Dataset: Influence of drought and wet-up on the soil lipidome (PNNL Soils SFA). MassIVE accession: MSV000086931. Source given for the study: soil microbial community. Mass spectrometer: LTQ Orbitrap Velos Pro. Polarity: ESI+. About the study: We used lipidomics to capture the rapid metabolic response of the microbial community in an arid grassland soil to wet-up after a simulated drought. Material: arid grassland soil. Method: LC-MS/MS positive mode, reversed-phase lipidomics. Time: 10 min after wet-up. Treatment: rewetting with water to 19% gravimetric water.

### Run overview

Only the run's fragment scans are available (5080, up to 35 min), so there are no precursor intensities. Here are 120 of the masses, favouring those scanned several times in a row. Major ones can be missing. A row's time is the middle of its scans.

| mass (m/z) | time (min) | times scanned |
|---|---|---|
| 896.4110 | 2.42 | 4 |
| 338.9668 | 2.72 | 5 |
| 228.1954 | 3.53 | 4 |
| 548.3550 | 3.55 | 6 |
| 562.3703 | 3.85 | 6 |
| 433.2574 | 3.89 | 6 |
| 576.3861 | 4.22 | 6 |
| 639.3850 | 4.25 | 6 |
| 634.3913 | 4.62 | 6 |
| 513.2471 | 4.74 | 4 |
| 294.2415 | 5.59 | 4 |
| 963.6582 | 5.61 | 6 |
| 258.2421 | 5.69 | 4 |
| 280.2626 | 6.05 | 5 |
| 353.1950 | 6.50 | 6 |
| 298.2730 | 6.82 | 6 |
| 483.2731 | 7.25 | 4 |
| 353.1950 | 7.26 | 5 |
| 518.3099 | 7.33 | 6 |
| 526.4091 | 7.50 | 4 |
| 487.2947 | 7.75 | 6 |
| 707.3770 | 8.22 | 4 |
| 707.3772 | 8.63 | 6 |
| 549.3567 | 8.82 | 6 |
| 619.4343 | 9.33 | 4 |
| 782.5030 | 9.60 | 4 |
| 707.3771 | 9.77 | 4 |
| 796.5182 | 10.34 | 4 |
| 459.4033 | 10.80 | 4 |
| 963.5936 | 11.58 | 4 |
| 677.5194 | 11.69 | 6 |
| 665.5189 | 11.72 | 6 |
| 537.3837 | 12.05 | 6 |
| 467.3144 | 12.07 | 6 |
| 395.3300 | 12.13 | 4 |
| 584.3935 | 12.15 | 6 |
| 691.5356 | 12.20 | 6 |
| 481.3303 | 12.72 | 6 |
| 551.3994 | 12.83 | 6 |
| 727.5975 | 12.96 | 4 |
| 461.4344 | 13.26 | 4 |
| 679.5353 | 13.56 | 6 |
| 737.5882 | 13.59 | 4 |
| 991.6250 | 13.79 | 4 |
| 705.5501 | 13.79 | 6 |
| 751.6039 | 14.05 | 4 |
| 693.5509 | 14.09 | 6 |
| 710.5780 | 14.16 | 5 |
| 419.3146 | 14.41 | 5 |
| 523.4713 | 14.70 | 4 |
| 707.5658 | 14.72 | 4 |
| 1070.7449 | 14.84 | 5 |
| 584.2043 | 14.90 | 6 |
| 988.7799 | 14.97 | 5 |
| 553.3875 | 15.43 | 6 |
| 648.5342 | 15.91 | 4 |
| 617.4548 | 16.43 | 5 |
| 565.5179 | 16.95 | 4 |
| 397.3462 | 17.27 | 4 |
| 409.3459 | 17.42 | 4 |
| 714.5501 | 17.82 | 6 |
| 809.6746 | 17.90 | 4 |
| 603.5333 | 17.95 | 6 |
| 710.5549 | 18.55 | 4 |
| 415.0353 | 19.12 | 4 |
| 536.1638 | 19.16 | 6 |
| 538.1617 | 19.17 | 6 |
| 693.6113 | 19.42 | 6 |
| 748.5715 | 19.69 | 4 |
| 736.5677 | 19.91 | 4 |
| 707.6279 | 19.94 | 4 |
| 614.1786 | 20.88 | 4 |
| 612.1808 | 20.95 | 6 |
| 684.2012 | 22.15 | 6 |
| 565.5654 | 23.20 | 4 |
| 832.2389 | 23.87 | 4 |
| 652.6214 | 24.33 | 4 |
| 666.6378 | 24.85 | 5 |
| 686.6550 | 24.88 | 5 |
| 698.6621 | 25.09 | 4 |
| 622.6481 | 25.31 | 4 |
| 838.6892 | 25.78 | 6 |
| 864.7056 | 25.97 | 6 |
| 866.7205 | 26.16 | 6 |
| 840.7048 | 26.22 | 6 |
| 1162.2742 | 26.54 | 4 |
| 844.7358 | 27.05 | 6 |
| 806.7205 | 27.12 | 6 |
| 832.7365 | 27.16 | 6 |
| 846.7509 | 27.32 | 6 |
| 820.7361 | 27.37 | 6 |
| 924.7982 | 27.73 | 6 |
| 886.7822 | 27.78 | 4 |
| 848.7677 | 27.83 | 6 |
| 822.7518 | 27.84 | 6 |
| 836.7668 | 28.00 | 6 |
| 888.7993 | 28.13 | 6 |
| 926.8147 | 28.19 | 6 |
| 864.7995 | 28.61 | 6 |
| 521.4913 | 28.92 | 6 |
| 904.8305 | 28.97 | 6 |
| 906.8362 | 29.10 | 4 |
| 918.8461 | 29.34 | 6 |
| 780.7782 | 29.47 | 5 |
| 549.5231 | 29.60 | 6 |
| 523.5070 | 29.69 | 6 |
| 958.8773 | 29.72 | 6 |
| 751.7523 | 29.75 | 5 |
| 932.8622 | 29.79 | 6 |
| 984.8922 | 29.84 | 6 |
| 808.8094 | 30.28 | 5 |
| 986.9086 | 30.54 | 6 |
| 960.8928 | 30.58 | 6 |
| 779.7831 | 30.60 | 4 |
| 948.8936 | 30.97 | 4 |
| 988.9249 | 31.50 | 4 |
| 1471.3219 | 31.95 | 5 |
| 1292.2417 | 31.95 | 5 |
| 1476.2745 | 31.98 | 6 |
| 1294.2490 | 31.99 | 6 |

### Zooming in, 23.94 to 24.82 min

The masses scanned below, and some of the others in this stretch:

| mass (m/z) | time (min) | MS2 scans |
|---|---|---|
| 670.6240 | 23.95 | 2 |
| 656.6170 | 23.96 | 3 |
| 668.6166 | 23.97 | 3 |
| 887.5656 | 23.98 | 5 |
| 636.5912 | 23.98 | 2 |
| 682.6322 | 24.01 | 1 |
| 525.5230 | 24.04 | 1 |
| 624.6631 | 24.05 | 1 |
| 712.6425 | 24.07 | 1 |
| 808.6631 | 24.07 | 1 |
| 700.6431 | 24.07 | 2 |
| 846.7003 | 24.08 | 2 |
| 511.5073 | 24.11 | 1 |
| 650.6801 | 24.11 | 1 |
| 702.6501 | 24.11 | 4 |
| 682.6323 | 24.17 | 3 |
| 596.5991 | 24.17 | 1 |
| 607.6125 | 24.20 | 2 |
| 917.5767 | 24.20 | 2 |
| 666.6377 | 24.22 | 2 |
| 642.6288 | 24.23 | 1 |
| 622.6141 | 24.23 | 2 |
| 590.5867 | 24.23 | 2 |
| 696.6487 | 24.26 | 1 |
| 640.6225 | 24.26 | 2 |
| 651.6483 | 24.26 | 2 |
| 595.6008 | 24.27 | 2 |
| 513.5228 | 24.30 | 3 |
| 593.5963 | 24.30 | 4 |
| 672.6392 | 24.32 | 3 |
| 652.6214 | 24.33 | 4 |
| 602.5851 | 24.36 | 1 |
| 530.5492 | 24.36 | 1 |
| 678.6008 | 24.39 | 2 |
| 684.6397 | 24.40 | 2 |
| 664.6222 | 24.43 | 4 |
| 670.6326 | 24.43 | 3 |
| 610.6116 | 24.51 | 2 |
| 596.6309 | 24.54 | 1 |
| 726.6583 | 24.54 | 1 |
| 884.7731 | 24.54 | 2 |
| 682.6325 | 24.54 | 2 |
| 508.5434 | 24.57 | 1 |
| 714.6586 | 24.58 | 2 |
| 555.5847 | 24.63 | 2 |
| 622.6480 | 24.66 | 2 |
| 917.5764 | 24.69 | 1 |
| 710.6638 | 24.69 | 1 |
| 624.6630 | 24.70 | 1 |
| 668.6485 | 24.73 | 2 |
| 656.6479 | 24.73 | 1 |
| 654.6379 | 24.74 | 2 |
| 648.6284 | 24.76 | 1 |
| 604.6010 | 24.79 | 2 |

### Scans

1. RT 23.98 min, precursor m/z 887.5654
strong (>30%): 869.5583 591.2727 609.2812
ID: Tentative composition C55H75N4O6+. Likely class: Tetrapyrroles and derivatives.
Peaks:
591.2727 = C38H39O6+
609.2812 = C36H39N3O6+•
869.5583 = C55H73N4O5+ (loss of H2O)
Ranked candidates for C55H74N4O6 [M+H]+:
C=CC1=C(C)c2cc3[nH]c(c4c5[nH]c(cc6nc(cc1n2)C(CO)=C6CC)c(C)c5C(O)=C4C(=O)OC)C(CCC(=O)OCC=C(C)CCCC(C)CCCC(C)CCCC(C)C)C3C, p=0.12
C=Cc1c(=CO)c2cc3nc(c4c5nc(cc6[nH]c(cc1[nH]2)c(C)c6CC)=C(C)C5=C(O)C4C(=O)OC)C(CCC(=O)OCC=C(C)CCCC(C)CCCC(C)CCCC(C)C)C3C, p=0.05
not listed, p=0.83

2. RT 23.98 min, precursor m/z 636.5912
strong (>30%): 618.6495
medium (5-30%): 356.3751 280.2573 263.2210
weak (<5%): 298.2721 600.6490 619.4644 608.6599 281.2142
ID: Tentative composition C40H78NO4+. Some main peaks are unassigned, so the spectrum may be mixed.

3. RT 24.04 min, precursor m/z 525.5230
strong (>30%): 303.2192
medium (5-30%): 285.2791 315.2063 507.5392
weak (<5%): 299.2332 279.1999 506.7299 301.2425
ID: Composition C34H69O3+; not identified further. A better scan would help confirm this. Some main peaks are unassigned, so the spectrum may be mixed.

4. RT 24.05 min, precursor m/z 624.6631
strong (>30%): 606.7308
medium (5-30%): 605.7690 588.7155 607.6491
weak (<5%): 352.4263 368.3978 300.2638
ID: Reads as inorganic or metal-containing ion. A better scan would help confirm this.

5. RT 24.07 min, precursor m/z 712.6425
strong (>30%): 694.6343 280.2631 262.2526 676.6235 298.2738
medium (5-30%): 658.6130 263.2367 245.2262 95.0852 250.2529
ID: A weak lead: Cer 43:1;O5, C43H85NO6, [M+H]+.
Peaks:
95.0852 = C7H11+
245.2262 = C18H29+
250.2529 = C17H32N+
262.2526 = C18H32N+
263.2367 = C18H31O+
280.2631 = C18H34NO+
298.2738 = C18H36NO2+
658.6130 = C43H80NO3+ (loss of 3 H2O)
676.6235 = C43H82NO4+ (loss of 2 H2O)
694.6343 = C43H84NO5+ (loss of H2O)

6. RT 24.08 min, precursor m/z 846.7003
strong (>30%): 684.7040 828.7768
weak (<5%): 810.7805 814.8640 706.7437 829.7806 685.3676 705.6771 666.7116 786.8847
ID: Tentative composition C48H96NO10+. A better scan would help confirm this.

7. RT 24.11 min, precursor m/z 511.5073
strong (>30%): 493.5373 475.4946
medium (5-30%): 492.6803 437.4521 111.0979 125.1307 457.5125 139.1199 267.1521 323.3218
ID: Composition C33H67O3+; not identified further. A better scan would help confirm this. Some main peaks are unassigned, so the spectrum may be mixed.

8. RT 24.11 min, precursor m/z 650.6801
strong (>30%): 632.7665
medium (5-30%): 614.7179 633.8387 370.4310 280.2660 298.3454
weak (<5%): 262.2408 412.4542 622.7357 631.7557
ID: Tentative composition C43H88NO2+. A better scan would help confirm this.

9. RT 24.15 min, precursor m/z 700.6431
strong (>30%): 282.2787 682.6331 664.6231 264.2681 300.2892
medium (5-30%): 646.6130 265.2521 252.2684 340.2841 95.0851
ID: C42H86NO6+; most likely C42H85NO6 as [M+H]+. No structure assigned. Likely class: Sphingolipids.
Peaks:
95.0851 = C7H11+
252.2684 = C17H34N+
264.2681 = C18H34N+
265.2521 = C18H33O+
282.2787 = C18H36NO+
300.2892 = C18H38NO2+
340.2841 = C20H38NO3+
646.6130 = C42H80NO3+ (loss of 3 H2O)
664.6231 = C42H82NO4+ (loss of 2 H2O)
682.6331 = C42H84NO5+ (loss of H2O)

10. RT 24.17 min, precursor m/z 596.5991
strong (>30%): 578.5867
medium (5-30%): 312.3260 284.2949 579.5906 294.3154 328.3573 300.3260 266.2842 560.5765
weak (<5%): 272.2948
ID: Likely the lipid Cer 38:0;O2 (C38H77NO3, [M+H]+).
Peaks:
266.2842 = C18H36N+
272.2948 = C17H38NO+
284.2949 = C18H38NO+
294.3154 = C20H40N+
300.3260 = C19H42NO+
312.3260 = C20H42NO+
328.3573 = C21H46NO+
560.5765 = C38H74NO+ (loss of 2 H2O)
578.5867 = C38H76NO2+ (loss of H2O)

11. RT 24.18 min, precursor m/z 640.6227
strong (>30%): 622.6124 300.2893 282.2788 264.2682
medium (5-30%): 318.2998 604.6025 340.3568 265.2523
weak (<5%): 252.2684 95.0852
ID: Likely the lipid Cer 40:0;O3 (C40H81NO4, [M+H]+).
Peaks:
252.2684 = C17H34N+
264.2682 = C18H34N+
265.2523 = C18H33O+
282.2788 = C18H36NO+
300.2893 = C18H38NO2+
318.2998 = C18H40NO3+
340.3568 = C22H46NO+
604.6025 = C40H78NO2+ (loss of 2 H2O)
622.6124 = C40H80NO3+ (loss of H2O)

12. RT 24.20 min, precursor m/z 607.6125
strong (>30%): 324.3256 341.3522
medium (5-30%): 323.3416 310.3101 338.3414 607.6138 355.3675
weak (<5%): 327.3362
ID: C39H79N2O2+; most likely C39H78N2O2 as [M+H]+. No structure assigned. Likely class: Fatty Acyls.
Peaks:
310.3101 = C20H40NO+
323.3416 = C21H43N2+
324.3256 = C21H42NO+
327.3362 = C20H43N2O+
338.3414 = C22H44NO+
341.3522 = C21H45N2O+
355.3675 = C22H47N2O+
607.6138 = C39H79N2O2+ precursor
Ranked candidates for C39H78N2O2 [M+H]+:
N-[3-(octadecanoylamino)propyl]octadecanamide, CCCCCCCCCCCCCCCCCC(=O)NCCCNC(=O)CCCCCCCCCCCCCCCCC, p=0.13
not listed, p=0.87

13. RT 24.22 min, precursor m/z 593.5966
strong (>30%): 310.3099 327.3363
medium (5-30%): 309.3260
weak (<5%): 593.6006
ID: [M+H]+ of C38H76N2O2; probably CCCCCCCCCCCCCCCCCC(=O)NCCNC(=O)CCCCCCCCCCCCCCCCC or a near isomer. Likely class: Fatty Acyls.
Peaks:
309.3260 = C20H41N2+
310.3099 = C20H40NO+
327.3363 = C20H43N2O+
593.6006 = C38H77N2O2+ precursor

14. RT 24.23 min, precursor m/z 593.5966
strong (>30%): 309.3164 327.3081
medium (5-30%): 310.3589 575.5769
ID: Composition C38H77N2O2+; not identified further. A better scan would help confirm this.

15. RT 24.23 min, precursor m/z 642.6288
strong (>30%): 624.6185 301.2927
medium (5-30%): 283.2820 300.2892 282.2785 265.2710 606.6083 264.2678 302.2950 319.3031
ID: Composition C40H82NO4+; not identified further. The selected precursor is its M+2 isotope peak.

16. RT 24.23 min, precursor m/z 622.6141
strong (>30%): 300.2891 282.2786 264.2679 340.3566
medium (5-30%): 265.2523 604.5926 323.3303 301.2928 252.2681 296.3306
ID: Elutes with scan 11, and the two masses fit one molecule, C40H81NO4, as [M+H]+ there and [M+H-H2O]+ here. Without that clue: Fragments are those of a ceramide. Mass fits Cer 18:1;O2/22:0, C40H79NO3, as [M+H]+. Double-bond positions are not determined.
Peaks:
252.2681 = C17H34N+
264.2679 = C18H34N+
265.2523 = C18H33O+
282.2786 = C18H36NO+
296.3306 = C20H42N+
300.2891 = C18H38NO2+
323.3303 = C22H43O+
340.3566 = C22H46NO+

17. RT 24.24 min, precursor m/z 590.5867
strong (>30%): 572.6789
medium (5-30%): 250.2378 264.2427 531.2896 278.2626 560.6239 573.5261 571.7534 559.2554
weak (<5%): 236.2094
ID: Composition C39H76NO2+; not identified further. A better scan would help confirm this. Some main peaks are unassigned, so the spectrum may be mixed.

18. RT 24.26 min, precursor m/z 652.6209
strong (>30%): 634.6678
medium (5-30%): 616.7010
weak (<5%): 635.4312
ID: Tentative composition C41H82NO4+. A better scan would help confirm this. Some main peaks are unassigned, so the spectrum may be mixed.

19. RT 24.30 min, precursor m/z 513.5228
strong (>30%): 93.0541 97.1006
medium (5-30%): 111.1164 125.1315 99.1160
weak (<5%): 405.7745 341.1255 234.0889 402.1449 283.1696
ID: A weak lead: MG O-30:0, C33H68O3, [M+H]+.
Peaks:
93.0541 = C3H9O3+
97.1006 = C7H13+
99.1160 = C7H15+
111.1164 = C8H15+
125.1315 = C9H17+

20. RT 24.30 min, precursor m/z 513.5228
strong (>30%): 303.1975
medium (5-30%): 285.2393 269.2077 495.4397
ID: Composition C33H69O3+; not identified further. A better scan would help confirm this. Some main peaks are unassigned, so the spectrum may be mixed.

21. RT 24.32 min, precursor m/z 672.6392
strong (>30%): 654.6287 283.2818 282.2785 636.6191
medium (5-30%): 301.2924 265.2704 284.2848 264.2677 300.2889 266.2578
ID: Tentative composition C41H84NO5+. The selected precursor is its M+2 isotope peak.

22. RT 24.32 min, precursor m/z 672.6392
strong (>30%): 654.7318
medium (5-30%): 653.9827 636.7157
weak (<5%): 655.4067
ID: Composition C41H84NO5+; not identified further. The selected precursor is its M+2 isotope peak.

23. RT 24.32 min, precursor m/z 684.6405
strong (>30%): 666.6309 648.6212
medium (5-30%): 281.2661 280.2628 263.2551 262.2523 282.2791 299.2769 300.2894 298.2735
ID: Precursor loses H2O to 666.6309, 2 H2O to 648.6212. Tentative formulas, best first: C42H87NO3P+ 0.11. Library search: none.

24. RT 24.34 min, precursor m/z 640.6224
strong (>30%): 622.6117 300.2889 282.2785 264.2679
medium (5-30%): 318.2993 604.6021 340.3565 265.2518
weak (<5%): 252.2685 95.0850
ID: Likely the lipid Cer 40:0;O3 (C40H81NO4, [M+H]+).
Peaks:
252.2685 = C17H34N+
264.2679 = C18H34N+
265.2518 = C18H33O+
282.2785 = C18H36NO+
300.2889 = C18H38NO2+
318.2993 = C18H40NO3+
340.3565 = C22H46NO+
604.6021 = C40H78NO2+ (loss of 2 H2O)
622.6117 = C40H80NO3+ (loss of H2O)

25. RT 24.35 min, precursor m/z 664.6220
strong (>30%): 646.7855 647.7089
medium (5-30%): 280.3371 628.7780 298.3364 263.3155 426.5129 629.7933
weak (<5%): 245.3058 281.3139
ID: Composition C42H82NO4+; not identified further. A better scan would help confirm this. Some main peaks are unassigned, so the spectrum may be mixed.

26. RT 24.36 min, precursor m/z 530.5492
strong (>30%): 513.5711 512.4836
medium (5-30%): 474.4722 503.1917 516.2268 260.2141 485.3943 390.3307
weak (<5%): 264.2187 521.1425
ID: Tentative composition C33H72NO3+. Another ion of the same compound would help confirm this. Some main peaks are unassigned, so the spectrum may be mixed.

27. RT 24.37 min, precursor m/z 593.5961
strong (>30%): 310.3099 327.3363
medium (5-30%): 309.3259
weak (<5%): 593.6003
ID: [M+H]+ of C38H76N2O2; probably CCCCCCCCCCCCCCCCCC(=O)NCCNC(=O)CCCCCCCCCCCCCCCCC or a near isomer. Likely class: Fatty Acyls.
Peaks:
309.3259 = C20H41N2+
310.3099 = C20H40NO+
327.3363 = C20H43N2O+
593.6003 = C38H77N2O2+ precursor

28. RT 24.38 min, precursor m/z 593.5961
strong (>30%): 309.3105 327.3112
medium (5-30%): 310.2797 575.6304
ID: Composition C38H77N2O2+; not identified further. A better scan would help confirm this. Some main peaks are unassigned, so the spectrum may be mixed.

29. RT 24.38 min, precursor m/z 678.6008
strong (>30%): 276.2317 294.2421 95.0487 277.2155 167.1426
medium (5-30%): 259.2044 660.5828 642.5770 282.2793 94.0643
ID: C42H80NO5+; most likely C42H79NO5 as [M+H]+. No structure assigned.
Peaks:
94.0643 = C6H8N+
95.0487 = C6H7O+
167.1426 = C11H19O+
259.2044 = C18H27O+
276.2317 = C18H30NO+
277.2155 = C18H29O2+
282.2793 = C18H36NO+
294.2421 = C18H32NO2+

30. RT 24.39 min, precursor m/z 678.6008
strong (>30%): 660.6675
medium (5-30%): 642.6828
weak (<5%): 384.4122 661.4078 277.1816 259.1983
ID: Tentative composition C42H80NO5+. A better scan would help confirm this. Some main peaks are unassigned, so the spectrum may be mixed.

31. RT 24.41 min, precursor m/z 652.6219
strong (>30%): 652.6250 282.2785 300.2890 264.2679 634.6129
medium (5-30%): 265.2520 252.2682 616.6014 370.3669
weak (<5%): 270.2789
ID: Composition C41H82NO4+; not identified further. Likely class: Sphingolipids.
Peaks:
252.2682 = C17H34N+
264.2679 = C18H34N+
265.2520 = C18H33O+
270.2789 = C17H36NO+
282.2785 = C18H36NO+
300.2890 = C18H38NO2+
370.3669 = C23H48NO2+
616.6014 = C41H78NO2+ (loss of 2 H2O)
634.6129 = C41H80NO3+ (loss of H2O)
652.6250 = C41H82NO4+ precursor

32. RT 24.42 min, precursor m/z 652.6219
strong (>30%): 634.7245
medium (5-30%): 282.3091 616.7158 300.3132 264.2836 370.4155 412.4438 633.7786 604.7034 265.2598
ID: Composition C41H82NO4+; not identified further. A better scan would help confirm this. Some main peaks are unassigned, so the spectrum may be mixed.

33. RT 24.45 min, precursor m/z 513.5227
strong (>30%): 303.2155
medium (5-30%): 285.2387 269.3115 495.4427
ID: Composition C33H69O3+; not identified further. A better scan would help confirm this. Some main peaks are unassigned, so the spectrum may be mixed.

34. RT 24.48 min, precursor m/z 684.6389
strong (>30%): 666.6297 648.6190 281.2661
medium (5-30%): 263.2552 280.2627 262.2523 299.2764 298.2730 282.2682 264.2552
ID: Tentative composition C42H84NO5+. The selected precursor is its M+2 isotope peak.

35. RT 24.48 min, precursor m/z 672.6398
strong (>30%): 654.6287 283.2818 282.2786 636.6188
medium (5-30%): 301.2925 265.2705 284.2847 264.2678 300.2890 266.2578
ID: Tentative composition C41H84NO5+. The selected precursor is its M+2 isotope peak.

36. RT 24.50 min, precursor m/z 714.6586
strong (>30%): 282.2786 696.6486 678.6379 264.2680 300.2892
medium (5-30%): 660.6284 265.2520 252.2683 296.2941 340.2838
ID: A weak lead: Cer 43:0;O5, C43H87NO6, [M+H]+.
Peaks:
252.2683 = C17H34N+
264.2680 = C18H34N+
265.2520 = C18H33O+
282.2786 = C18H36NO+
296.2941 = C19H38NO+
300.2892 = C18H38NO2+
340.2838 = C20H38NO3+
660.6284 = C43H82NO3+ (loss of 3 H2O)
678.6379 = C43H84NO4+ (loss of 2 H2O)
696.6486 = C43H86NO5+ (loss of H2O)

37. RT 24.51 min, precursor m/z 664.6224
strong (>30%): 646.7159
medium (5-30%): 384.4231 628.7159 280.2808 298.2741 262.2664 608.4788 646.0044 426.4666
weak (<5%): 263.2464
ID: Composition C42H82NO4+; not identified further. A better scan would help confirm this. Some main peaks are unassigned, so the spectrum may be mixed.

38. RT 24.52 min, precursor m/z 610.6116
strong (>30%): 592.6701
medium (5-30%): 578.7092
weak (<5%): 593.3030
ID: Composition C39H80NO3+; not identified further. A better scan would help confirm this. Some main peaks are unassigned, so the spectrum may be mixed.

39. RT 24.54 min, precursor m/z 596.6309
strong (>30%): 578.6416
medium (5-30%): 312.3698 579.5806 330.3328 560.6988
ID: Reads as inorganic or metal-containing ion.

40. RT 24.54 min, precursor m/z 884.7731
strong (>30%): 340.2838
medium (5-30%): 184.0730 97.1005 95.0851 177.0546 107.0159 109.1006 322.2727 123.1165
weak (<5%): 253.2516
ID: Low-mass fragments fit 123.1165 C9H15+, 109.1006 C8H13+, 97.1005 C7H13+, 95.0851 C7H11+. No formula scored well. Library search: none.

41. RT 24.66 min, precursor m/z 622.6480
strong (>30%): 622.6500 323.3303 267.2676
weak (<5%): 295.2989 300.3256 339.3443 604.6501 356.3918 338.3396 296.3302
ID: Tentative composition C41H84NO2+.
Peaks:
267.2676 = C18H35O+
295.2989 = C20H39O+
323.3303 = C22H43O+
622.6500 = C41H84NO2+ precursor

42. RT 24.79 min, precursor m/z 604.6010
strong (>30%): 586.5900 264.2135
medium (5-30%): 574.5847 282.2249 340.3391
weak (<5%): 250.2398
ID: Composition C40H78NO2+; not identified further.
Peaks:
586.5900 = C40H76NO+ (loss of H2O)
Ranked candidates for C40H77NO2 [M+H]+:
N-[(E,2S,3R)-3-hydroxyoctadec-4-en-2-yl]docos-13-enamide, CCCCCCCCC=CCCCCCCCCCCCC(=O)NC(C)C(O)C=CCCCCCCCCCCCCC, p=0.11
not listed, p=0.89

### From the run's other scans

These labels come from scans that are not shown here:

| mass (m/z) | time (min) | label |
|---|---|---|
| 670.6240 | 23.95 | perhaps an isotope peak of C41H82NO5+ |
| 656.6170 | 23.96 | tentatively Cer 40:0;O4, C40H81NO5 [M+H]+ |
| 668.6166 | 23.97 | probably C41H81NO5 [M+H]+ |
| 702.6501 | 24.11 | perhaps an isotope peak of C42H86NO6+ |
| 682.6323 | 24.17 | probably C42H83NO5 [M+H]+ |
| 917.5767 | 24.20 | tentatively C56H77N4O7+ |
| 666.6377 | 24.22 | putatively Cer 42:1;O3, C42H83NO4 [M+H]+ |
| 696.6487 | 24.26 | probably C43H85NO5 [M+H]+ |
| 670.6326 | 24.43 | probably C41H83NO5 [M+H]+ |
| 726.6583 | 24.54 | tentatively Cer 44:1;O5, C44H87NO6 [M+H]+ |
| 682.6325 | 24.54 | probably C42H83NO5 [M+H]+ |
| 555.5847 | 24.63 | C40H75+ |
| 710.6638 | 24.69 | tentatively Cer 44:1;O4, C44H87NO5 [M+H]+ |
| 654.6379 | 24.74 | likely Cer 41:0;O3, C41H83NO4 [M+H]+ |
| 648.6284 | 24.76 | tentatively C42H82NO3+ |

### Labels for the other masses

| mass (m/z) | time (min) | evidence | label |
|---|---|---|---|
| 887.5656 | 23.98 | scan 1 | tentatively C55H75N4O6+ |
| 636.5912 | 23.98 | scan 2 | tentatively C40H78NO4+ (the spectrum may be mixed) |
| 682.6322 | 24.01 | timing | probably [M+H-H2O]+ of the molecule that gives 700.6431 (C42H85NO6) |
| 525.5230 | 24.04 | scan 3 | probably C34H69O3+ (the spectrum may be mixed) |
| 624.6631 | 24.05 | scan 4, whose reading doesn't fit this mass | no label |
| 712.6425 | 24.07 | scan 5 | tentatively Cer 43:1;O5, C43H85NO6 [M+H]+ |
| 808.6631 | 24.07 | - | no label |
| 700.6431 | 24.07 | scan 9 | probably C42H85NO6 [M+H]+ |
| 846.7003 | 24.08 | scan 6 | tentatively C48H96NO10+ |
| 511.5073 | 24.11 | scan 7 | probably C33H67O3+ (the spectrum may be mixed) |
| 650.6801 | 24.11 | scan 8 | tentatively C43H88NO2+ |
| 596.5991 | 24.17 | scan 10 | likely Cer 38:0;O2, C38H77NO3 [M+H]+ |
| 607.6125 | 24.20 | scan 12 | probably C39H78N2O2 [M+H]+ |
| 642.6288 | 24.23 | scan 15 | perhaps an isotope peak of C40H82NO4+ |
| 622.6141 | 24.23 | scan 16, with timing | Cer 18:1;O2/22:0, C40H79NO3 [M+H]+, though it may just be [M+H-H2O]+ of the molecule that gives 640.6225 (likely Cer 40:0;O3) |
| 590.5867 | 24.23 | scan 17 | probably C39H76NO2+ (the spectrum may be mixed) |
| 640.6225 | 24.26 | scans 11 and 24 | likely Cer 40:0;O3, C40H81NO4 [M+H]+ |
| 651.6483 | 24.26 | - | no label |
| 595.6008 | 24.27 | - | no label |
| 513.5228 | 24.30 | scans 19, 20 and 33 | tentatively MG O-30:0, C33H68O3 [M+H]+ |
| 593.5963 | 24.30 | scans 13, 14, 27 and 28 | likely CCCCCCCCCCCCCCCCCC(=O)NCCNC(=O)CCCCCCCCCCCCCCCCC or an isomer, C38H76N2O2 [M+H]+, usually a lab contaminant |
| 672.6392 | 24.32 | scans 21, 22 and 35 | perhaps an isotope peak of C41H84NO5+ |
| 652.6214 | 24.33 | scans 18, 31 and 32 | tentatively C41H82NO4+ (the spectrum may be mixed) |
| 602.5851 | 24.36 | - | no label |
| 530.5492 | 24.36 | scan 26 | tentatively C33H72NO3+ (the spectrum may be mixed) |
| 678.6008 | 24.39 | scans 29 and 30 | probably C42H79NO5 [M+H]+ |
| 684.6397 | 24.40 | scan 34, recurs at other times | perhaps an isotope peak of C42H84NO5+ (perhaps background, or a peak's tail) |
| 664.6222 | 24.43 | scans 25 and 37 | probably C42H82NO4+ (the spectrum may be mixed) |
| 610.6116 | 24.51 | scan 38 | probably C39H80NO3+ (the spectrum may be mixed) |
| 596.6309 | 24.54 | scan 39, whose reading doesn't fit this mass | no label |
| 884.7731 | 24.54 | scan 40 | no label |
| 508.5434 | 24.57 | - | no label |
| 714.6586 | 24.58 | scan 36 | tentatively Cer 43:0;O5, C43H87NO6 [M+H]+ |
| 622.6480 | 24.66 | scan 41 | tentatively C41H84NO2+ |
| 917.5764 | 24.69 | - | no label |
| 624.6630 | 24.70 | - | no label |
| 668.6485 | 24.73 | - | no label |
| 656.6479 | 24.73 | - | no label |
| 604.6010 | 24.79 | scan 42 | C40H78NO2+ |

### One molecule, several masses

- At 24.07 min, 2 masses probably come from one molecule, C42H85NO6: 700.6431 [M+H]+ and 682.6322 [M+H-H2O]+.